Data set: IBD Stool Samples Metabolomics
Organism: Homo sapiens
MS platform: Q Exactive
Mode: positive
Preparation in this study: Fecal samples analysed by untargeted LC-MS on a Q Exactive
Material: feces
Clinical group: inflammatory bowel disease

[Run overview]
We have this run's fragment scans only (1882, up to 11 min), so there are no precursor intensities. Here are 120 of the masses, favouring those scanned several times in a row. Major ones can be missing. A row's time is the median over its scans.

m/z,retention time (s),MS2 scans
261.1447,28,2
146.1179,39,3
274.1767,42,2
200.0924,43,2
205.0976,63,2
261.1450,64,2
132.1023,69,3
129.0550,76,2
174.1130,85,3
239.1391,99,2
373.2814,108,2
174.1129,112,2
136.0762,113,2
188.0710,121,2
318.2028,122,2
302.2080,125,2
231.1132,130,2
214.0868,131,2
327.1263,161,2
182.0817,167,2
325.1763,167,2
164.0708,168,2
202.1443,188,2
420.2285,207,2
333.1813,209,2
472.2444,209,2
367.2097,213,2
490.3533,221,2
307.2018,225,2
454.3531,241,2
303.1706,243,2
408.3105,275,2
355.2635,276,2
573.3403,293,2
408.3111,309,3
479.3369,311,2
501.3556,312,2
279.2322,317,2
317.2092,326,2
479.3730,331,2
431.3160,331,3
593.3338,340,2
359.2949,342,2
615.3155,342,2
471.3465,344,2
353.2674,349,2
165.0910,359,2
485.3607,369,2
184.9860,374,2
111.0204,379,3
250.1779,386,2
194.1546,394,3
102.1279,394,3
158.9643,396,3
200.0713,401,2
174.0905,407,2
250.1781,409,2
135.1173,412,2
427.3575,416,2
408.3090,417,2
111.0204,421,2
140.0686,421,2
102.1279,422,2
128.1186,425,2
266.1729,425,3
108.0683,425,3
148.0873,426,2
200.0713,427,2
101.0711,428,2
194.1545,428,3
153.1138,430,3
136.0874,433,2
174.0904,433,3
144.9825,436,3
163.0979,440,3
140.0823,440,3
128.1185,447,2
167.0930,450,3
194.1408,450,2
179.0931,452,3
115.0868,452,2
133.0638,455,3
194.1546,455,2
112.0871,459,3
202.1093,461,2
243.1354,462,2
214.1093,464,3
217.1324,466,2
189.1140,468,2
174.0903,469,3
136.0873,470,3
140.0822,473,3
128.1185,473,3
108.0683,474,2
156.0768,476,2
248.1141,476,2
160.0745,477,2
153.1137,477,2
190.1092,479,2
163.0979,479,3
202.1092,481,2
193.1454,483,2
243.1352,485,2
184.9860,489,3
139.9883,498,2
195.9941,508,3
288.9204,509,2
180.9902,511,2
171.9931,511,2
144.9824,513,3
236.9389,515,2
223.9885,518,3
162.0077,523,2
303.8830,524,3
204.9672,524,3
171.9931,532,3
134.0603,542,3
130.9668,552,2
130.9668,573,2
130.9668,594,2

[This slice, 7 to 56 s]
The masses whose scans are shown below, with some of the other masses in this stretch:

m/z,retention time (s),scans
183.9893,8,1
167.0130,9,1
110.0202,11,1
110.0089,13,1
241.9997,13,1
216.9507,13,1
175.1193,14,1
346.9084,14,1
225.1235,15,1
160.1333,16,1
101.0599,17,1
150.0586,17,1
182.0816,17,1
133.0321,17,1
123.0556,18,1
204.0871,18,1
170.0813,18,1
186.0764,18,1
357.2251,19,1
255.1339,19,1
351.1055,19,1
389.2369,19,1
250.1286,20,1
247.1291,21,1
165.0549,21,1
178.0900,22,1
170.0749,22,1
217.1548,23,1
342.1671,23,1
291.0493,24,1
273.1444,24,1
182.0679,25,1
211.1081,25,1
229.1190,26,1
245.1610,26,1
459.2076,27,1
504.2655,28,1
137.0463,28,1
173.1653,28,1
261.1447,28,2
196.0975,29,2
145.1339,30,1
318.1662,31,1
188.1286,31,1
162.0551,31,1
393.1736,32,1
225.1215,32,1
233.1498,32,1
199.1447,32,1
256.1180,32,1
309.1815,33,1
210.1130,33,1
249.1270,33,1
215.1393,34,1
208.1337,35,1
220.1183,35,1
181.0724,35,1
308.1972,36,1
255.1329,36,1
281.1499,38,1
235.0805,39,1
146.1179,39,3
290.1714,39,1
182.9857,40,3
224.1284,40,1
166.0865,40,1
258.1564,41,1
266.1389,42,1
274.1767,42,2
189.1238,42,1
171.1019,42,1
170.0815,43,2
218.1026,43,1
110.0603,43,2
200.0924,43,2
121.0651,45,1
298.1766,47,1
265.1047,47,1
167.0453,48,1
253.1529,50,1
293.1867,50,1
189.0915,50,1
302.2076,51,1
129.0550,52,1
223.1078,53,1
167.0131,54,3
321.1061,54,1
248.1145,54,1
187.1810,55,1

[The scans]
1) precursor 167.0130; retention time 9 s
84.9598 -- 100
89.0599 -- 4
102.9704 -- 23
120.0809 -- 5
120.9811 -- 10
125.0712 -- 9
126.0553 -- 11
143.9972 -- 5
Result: Probably not a sample metabolite as such: calcium adduct ion, CaC5H7N2O2+.

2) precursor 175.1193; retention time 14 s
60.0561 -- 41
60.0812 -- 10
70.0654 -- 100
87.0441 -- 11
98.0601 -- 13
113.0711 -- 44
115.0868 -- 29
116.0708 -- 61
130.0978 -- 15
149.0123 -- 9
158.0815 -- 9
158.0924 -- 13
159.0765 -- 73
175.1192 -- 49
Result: Losses from the precursor: NH3 to 158.0924, CH3NO to 130.0978. Peaks explained: 116.0708 C5H10NO2+, 70.0654 C4H8N+. Likely Arginine, NC(N)=NCCCC(N)C(=O)O (C6H14N4O2, [M+H]+).
Candidates for C6H14N4O2 [M+H]+, with the chance of each: Arginine, NC(N)=NCCCC(N)C(=O)O (0.90); other (0.10)

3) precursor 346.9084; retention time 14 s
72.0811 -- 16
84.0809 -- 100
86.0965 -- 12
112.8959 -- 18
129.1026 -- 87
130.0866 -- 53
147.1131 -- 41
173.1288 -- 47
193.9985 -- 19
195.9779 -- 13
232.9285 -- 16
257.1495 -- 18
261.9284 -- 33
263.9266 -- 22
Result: Small ions: 130.0866 C6H12NO2+, 129.1026 C6H13N2O+, 86.0965 C5H12N+, 84.0809 C5H10N+, 72.0811 C4H10N+. Often a marker: 84.0809 (lysine or pipecolate immonium); isomers are possible. No confident formula. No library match.

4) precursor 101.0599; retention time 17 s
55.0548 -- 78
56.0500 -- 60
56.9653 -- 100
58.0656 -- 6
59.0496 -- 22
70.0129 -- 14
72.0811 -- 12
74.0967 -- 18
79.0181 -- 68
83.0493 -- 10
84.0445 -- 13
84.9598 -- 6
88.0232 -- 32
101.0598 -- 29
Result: Losses from the precursor: H2O to 83.0493, C2H2O to 59.0496, CH2O2 to 55.0548. Composition C5H9O2+; not identified further. This scan alone may not settle the call. Some main peaks are unassigned, so the spectrum may be mixed.

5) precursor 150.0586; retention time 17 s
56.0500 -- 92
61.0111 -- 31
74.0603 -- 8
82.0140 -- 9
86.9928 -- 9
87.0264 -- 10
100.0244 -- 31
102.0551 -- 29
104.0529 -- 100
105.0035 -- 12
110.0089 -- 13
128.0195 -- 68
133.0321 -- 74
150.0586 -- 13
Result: Assigned product ions: 133.0321 C5H9O2S+, 104.0529 C4H10NS+, 56.0500 C3H6N+. Methionine, CSCCC(N)C(=O)O; C5H11NO2S, [M+H]+. No standard was run.
Candidates for C5H11NO2S [M+H]+, with the chance of each: Methionine, CSCCC(N)C(=O)O (0.93); other (0.07)

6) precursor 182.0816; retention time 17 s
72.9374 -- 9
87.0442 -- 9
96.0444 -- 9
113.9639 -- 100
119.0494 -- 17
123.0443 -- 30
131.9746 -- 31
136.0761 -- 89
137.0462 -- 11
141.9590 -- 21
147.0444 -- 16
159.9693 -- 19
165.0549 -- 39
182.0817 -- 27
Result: Losses from the precursor: NH3 to 165.0549, H2O + NH3 to 147.0444, CH2O2 to 136.0761. Composition C9H12NO3+; not identified further. Likely class: Carboxylic acids and derivatives.

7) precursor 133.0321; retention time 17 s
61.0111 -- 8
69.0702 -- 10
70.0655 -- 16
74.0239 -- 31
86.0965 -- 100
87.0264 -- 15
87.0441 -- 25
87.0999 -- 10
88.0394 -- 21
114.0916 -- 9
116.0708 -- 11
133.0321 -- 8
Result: Elutes with scan 5, and the two masses fit one molecule, C5H11NO2S, as [M+H]+ there and [M+H-NH3]+ here. Going by this scan only: Losses from the precursor: CH2O2 to 87.0264. Small ions: 87.0441 C4H7O2+, 69.0702 C5H9+. No confident formula. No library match.

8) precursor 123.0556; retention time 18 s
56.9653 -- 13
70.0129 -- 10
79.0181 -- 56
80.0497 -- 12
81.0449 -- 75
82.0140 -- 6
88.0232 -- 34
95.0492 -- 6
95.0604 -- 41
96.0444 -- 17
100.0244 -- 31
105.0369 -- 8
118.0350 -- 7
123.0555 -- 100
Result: Losses from the precursor: HCN to 96.0444, CO to 95.0604, C2H2O to 81.0449, HNCO to 80.0497. Assigned product ions: 95.0604 C5H7N2+, 81.0449 C4H5N2+, 79.0181 C5H3O+. Ion C6H7N2O+, likely [M+H]+ of C6H6N2O; structure open.
Candidates, with the chance of each: 2-Acetylpyrazine, CC(=O)c1cnccn1 as [M+H]+ (0.39); imidazole propionate, O=C(O)CCc1c[nH]cn1 as [M+H-H2O]+ (0.07); other (0.54)

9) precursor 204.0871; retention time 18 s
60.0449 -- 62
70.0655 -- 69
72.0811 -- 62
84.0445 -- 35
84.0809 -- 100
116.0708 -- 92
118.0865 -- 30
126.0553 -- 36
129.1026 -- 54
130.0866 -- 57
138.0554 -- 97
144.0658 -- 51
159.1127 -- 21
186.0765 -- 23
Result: Losses from the precursor: H2O to 186.0765, C2H4O2 to 144.0658, C2H2O3 to 130.0866, C3H2O3 to 118.0865. Ion C8H14NO5+, likely [M+H]+ of C8H13NO5; structure open.

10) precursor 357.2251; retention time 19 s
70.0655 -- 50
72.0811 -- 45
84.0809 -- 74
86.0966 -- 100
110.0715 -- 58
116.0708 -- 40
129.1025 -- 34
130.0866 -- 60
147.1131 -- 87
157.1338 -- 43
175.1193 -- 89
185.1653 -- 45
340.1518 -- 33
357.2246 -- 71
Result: Small ions: 147.1131 C6H15N2O2+, 130.0866 C6H12NO2+, 110.0715 C5H8N3+, 86.0966 C5H12N+, 84.0809 C5H10N+. Often a marker: 110.0715 (histidine immonium), 86.0966 (leucine or isoleucine immonium), 84.0809 (lysine or pipecolate immonium); isomers are possible. Formula candidates: C15H29N6O4+ 0.30. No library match.

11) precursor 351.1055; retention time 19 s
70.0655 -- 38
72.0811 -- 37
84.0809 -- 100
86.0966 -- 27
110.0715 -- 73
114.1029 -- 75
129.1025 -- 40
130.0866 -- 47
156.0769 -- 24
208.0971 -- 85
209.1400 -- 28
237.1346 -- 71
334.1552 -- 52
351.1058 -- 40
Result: Small ions: 130.0866 C6H12NO2+, 129.1025 C6H13N2O+, 114.1029 C5H12N3+, 110.0715 C5H8N3+, 84.0809 C5H10N+. Often a marker: 110.0715 (histidine immonium), 84.0809 (lysine or pipecolate immonium); isomers are possible. No confident formula. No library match.

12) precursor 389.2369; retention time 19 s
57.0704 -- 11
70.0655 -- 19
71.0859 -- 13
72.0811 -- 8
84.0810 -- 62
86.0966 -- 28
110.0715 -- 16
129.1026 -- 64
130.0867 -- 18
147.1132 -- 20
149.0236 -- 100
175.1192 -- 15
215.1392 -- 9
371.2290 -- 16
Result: Small ions: 147.1132 C6H15N2O2+, 129.1026 C6H13N2O+, 86.0966 C5H12N+, 84.0810 C5H10N+, 70.0655 C4H8N+. Often a marker: 86.0966 (leucine or isoleucine immonium), 84.0810 (lysine or pipecolate immonium), 70.0655 (proline immonium); isomers are possible. No confident formula. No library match.

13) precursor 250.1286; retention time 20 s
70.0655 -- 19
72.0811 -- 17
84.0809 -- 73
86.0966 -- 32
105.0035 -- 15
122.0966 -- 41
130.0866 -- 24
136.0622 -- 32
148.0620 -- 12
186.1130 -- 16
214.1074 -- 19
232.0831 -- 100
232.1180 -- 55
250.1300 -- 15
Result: Losses from the precursor: H2O to 232.1180, 2 H2O to 214.1074, CH2O2 + H2O to 186.1130, C6H12O6 to 70.0655. Fragments: 232.1180 C10H18NO5+, 130.0866 C6H12NO2+, 122.0966 C8H12N+, 86.0966 C5H12N+, 84.0809 C5H10N+, 70.0655 C4H8N+. Ion C10H20NO6+, likely [M+H]+ of C10H19NO6; structure open.

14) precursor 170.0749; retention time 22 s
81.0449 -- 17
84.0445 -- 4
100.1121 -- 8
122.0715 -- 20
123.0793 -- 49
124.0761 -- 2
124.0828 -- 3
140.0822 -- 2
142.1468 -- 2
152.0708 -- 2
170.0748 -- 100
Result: Losses from the precursor: CH4S to 122.0715. Likely 2-methyl-5-(methylsulfanylmethyl)pyrimidin-4-amine, CSCc1cnc(C)nc1N (C7H11N3S, [M+H]+).
Candidates for C7H11N3S [M+H]+, with the chance of each: 2-methyl-5-(methylsulfanylmethyl)pyrimidin-4-amine, CSCc1cnc(C)nc1N (0.71); other (0.29)

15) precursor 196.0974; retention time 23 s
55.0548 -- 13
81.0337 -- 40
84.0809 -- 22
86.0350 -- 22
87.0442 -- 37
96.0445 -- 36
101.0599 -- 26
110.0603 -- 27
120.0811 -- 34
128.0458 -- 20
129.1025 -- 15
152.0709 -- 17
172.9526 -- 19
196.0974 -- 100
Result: Fragment formulas: 120.0811 C8H10N+, 110.0603 C6H8NO+, 101.0599 C5H9O2+, 96.0445 C5H6NO+, 87.0442 C4H7O2+, 81.0337 C5H5O+. Ion C10H14NO3+, likely [M+H]+ of C10H13NO3; structure open.

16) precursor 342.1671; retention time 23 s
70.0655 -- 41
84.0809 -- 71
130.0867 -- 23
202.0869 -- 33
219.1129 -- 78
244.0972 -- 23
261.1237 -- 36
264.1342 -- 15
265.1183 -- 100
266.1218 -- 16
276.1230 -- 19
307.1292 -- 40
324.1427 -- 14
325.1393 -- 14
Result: Losses from the precursor: H2O + NH3 to 307.1292. Small ions: 130.0867 C6H12NO2+, 84.0809 C5H10N+, 70.0655 C4H8N+. Often a marker: 84.0809 (lysine or pipecolate immonium), 70.0655 (proline immonium); isomers are possible. Formula candidates: C15H24N3O6+ 0.58. Top candidate: [M+H]+ of C15H23N3O6. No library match.

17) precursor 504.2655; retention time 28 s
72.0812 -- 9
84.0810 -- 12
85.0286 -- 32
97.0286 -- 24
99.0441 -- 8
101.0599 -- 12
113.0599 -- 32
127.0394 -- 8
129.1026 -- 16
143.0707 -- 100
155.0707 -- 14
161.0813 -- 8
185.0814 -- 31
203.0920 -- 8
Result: Ion C20H42NO13+, likely [M+NH4]+ of C20H38O13; structure open.

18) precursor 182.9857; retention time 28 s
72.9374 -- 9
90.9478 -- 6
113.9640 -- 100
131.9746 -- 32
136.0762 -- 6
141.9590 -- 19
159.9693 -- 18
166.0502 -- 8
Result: Likely inorganic or metal-containing ion.

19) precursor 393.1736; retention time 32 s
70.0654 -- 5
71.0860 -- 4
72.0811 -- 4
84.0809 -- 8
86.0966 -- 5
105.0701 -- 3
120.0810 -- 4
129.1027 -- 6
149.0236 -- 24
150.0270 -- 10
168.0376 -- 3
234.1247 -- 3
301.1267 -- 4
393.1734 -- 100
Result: Small ions: 129.1027 C6H13N2O+, 86.0966 C5H12N+, 84.0809 C5H10N+, 72.0811 C4H10N+, 70.0654 C4H8N+. Often a marker: 86.0966 (leucine or isoleucine immonium), 84.0809 (lysine or pipecolate immonium), 70.0654 (proline immonium); isomers are possible. No confident formula. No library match.

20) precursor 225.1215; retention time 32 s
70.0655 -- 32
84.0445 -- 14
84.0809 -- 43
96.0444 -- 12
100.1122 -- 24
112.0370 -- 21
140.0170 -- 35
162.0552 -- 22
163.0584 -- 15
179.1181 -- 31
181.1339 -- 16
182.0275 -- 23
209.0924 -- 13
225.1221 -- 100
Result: Ion C9H18N2NaO3+, likely [M+Na]+ of C9H18N2O3; structure open.

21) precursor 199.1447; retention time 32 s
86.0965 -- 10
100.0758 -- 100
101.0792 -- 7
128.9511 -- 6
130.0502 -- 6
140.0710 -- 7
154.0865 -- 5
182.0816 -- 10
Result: Assigned product ions: 154.0865 C8H12NO2+, 140.0710 C7H10NO2+, 100.0758 C5H10NO+, 86.0965 C5H12N+. Ion formula probably C10H19N2O2+.

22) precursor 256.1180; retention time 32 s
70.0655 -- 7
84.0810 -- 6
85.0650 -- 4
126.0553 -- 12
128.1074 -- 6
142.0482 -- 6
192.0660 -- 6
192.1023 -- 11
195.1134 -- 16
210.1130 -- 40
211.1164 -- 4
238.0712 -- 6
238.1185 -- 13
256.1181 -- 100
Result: Losses from the precursor: CH2O2 to 210.1130, CH2O2 + H2O to 192.1023. Ion formula probably C12H18NO5+.

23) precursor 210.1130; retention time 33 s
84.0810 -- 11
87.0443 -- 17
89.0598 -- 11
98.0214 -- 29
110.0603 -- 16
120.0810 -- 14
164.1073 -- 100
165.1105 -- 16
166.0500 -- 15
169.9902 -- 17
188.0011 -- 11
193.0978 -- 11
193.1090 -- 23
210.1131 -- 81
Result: Losses from the precursor: CH2O2 to 164.1073. Ion C11H16NO3+, likely [M+H]+ of C11H15NO3; structure open.

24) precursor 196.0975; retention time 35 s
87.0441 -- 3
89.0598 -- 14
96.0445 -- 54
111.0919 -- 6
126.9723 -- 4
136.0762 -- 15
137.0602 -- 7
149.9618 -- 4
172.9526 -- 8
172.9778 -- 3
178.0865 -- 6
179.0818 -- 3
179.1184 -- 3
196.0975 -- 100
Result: Losses from the precursor: H2O to 178.0865, C2H4O2 to 136.0762. Ion formula probably C10H14NO3+.

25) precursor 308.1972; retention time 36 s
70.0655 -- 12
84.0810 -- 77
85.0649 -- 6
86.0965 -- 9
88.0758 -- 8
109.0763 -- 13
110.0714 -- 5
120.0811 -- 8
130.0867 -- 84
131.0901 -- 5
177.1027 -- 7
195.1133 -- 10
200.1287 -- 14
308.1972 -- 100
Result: Ion formula probably C16H26N3O3+.

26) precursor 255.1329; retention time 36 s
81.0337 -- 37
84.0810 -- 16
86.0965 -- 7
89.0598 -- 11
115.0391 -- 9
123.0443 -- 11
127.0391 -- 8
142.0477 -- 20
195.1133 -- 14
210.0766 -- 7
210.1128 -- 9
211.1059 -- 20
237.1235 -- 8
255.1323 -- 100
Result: Losses from the precursor: H2O to 237.1235. Fragment formulas: 211.1059 C8H16N2NaO3+, 195.1133 C10H15N2O2+, 142.0477 C4H9NNaO3+, 123.0443 C7H7O2+, 84.0810 C5H10N+, 81.0337 C5H5O+. Ion C10H20N2NaO4+, likely [M+Na]+ of C10H20N2O4; structure open.

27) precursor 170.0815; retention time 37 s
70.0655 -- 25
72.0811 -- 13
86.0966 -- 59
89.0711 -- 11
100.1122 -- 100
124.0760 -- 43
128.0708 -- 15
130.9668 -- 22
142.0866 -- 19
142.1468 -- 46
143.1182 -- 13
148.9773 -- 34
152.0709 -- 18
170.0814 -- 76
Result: Losses from the precursor: H2O to 152.0709, CO to 142.0866, C2H2O to 128.0708, CH2O2 to 124.0760. Fragment formulas: 142.0866 C7H12NO2+, 124.0760 C7H10NO+, 86.0966 C5H12N+, 70.0655 C4H8N+. Ion formula probably C8H12NO3+.

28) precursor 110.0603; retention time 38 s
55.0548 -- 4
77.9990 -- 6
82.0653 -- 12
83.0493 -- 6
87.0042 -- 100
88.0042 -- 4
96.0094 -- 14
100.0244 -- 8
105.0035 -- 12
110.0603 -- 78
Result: Losses from the precursor: CO to 82.0653. Ion formula probably C6H8NO+. This scan alone may not settle the call. Some main peaks are unassigned, so the spectrum may be mixed.

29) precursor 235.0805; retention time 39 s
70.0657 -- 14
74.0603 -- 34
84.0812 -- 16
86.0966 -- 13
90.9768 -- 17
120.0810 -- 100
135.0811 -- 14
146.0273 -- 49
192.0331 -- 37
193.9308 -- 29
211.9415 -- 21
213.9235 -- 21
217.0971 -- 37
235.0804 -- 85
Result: Composition C8H12N4NaO3+; not identified further. This ion alone may not settle the call.

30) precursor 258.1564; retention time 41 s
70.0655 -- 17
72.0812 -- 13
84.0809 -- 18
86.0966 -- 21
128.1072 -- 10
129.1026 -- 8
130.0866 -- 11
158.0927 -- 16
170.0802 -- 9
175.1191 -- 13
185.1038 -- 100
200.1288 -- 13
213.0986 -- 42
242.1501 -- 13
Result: Losses from the precursor: C2H7N to 213.0986. Formula candidates: C10H20N5O3+ 0.66. Top candidate: [M+H]+ of C10H19N5O3. If C10H20N5O3+: assigned product ions: 213.0986 C8H13N4O3+, 185.1038 C7H13N4O2+. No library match.

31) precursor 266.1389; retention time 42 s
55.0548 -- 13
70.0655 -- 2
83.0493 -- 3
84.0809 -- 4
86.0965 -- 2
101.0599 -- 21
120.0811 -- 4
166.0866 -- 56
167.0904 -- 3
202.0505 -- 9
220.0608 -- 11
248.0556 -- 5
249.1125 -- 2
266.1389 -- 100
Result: Ion formula probably C14H20NO4+.

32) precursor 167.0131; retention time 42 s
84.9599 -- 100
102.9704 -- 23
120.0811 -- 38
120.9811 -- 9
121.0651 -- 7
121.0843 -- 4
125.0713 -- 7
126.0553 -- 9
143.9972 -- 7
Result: Probably not a sample metabolite as such: calcium adduct ion, CaC5H7N2O2+.

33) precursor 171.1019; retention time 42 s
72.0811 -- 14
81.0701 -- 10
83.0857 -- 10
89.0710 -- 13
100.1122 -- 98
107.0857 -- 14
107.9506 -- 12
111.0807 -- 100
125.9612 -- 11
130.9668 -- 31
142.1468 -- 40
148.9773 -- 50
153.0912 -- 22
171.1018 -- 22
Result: Losses from the precursor: H2O to 153.0912, C2H4O2 to 111.0807, CH2O2 + H2O to 107.0857. Ion C9H15O3+, likely [M+H]+ of C9H14O3; structure open. Some main peaks are unassigned, so the spectrum may be mixed.

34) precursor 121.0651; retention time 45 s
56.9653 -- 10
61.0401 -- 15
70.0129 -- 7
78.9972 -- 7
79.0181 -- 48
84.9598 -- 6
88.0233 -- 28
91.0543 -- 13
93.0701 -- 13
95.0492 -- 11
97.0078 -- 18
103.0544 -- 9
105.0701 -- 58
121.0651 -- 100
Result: Losses from the precursor: H2O to 103.0544, CO to 93.0701, CH2O to 91.0543, C3H6 to 79.0181. Peaks explained: 103.0544 C8H7+, 95.0492 C6H7O+, 93.0701 C7H9+, 91.0543 C7H7+, 79.0181 C5H3O+. Composition C8H9O+; not identified further.

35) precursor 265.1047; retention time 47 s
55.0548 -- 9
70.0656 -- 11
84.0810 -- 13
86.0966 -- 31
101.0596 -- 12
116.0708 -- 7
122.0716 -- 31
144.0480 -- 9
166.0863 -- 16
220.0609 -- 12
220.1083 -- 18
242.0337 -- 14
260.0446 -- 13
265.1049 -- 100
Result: Small ions: 122.0716 C6H8N3+, 101.0596 C5H9O2+, 86.0966 C5H12N+, 84.0810 C5H10N+, 70.0656 C4H8N+. Often a marker: 86.0966 (leucine or isoleucine immonium), 84.0810 (lysine or pipecolate immonium), 70.0656 (proline immonium); isomers are possible. No confident formula. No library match.

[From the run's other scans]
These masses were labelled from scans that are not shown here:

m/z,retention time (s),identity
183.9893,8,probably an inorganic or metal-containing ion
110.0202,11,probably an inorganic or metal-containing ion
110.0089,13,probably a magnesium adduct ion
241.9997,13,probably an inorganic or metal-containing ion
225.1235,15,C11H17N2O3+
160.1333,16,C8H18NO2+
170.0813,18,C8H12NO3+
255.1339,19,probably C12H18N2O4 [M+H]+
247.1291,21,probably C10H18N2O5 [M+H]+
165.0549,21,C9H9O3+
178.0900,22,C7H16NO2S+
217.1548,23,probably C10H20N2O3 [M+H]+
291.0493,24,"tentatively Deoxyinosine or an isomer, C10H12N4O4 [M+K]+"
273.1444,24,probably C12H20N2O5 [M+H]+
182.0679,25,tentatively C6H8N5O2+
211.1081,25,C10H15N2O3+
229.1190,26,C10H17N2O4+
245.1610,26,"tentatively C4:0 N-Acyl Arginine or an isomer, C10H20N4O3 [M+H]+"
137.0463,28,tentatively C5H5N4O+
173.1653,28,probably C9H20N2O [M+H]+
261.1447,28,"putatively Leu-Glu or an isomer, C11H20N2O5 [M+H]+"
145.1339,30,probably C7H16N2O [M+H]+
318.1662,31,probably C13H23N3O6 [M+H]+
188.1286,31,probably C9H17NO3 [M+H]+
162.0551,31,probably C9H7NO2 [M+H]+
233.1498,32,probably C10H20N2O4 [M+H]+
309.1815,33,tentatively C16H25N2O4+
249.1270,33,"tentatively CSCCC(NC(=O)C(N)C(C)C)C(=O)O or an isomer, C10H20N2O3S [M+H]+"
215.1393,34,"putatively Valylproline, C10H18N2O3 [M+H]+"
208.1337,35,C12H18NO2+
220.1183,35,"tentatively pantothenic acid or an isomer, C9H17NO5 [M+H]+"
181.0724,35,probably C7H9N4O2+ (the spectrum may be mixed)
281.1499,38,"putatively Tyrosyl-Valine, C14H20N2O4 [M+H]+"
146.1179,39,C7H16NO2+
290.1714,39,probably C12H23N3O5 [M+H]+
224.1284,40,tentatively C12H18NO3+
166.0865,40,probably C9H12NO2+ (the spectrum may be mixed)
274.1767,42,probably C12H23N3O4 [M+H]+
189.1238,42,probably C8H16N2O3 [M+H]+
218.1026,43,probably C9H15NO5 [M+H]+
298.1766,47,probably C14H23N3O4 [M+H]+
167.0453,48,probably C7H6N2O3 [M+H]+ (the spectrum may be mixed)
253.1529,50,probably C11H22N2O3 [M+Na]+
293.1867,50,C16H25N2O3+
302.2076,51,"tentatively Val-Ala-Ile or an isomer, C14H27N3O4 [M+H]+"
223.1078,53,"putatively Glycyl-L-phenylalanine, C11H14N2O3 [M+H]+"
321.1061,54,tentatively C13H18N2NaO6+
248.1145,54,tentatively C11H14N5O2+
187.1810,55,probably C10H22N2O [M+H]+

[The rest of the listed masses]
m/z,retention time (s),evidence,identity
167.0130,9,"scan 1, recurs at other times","probably a calcium adduct ion (perhaps background, or a peak's tail)"
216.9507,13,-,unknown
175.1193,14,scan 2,"likely Arginine, C6H14N4O2 [M+H]+"
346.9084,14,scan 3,unknown
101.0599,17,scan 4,probably C5H9O2+ (the spectrum may be mixed)
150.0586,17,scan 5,"Methionine, C5H11NO2S [M+H]+"
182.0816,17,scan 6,C9H12NO3+
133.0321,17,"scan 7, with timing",probably [M+H-NH3]+ of the molecule that gives 150.0586 (Methionine)
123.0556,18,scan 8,probably C6H6N2O [M+H]+
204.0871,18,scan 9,probably C8H13NO5 [M+H]+
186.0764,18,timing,probably [M+H-H2O]+ of the molecule that gives 204.0871 (C8H13NO5)
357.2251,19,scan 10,unknown
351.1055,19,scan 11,unknown
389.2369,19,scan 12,unknown
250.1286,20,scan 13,probably C10H19NO6 [M+H]+
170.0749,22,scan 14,"likely 2-methyl-5-(methylsulfanylmethyl)pyrimidin-4-amine, C7H11N3S [M+H]+"
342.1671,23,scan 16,unknown
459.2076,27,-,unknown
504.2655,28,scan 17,probably C20H38O13 [M+NH4]+
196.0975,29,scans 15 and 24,probably C10H13NO3 [M+H]+
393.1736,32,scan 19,unknown
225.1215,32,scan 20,probably C9H18N2O3 [M+Na]+
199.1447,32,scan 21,tentatively C10H19N2O2+
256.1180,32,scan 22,tentatively C12H18NO5+
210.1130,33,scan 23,probably C11H15NO3 [M+H]+
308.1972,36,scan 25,tentatively C16H26N3O3+
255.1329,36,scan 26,probably C10H20N2O4 [M+Na]+
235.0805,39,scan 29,probably C8H12N4NaO3+
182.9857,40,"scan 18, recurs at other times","probably an inorganic or metal-containing ion (perhaps background, or a peak's tail)"
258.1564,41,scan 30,unknown
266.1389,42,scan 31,tentatively C14H20NO4+
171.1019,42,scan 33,probably C9H14O3 [M+H]+ (the spectrum may be mixed)
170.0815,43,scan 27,tentatively C8H12NO3+
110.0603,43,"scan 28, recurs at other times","tentatively C6H8NO+ (the spectrum may be mixed) (perhaps background, or a peak's tail)"
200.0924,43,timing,probably [M+H-H2O]+ of the molecule that gives 218.1026 (C9H15NO5)
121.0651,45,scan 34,probably C8H9O+
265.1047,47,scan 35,unknown
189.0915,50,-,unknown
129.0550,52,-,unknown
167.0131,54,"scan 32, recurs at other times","probably a calcium adduct ion (perhaps background, or a peak's tail)"

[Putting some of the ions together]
- At 17 s, 2 masses probably come from one molecule, Methionine (C5H11NO2S): 150.0586 [M+H]+ and 133.0321 [M+H-NH3]+.
- At 18 s, 2 masses probably come from one molecule, C8H13NO5: 204.0871 [M+H]+ and 186.0764 [M+H-H2O]+.
- At 43 s, 2 masses probably come from one molecule, C9H15NO5: 218.1026 [M+H]+ and 200.0924 [M+H-H2O]+.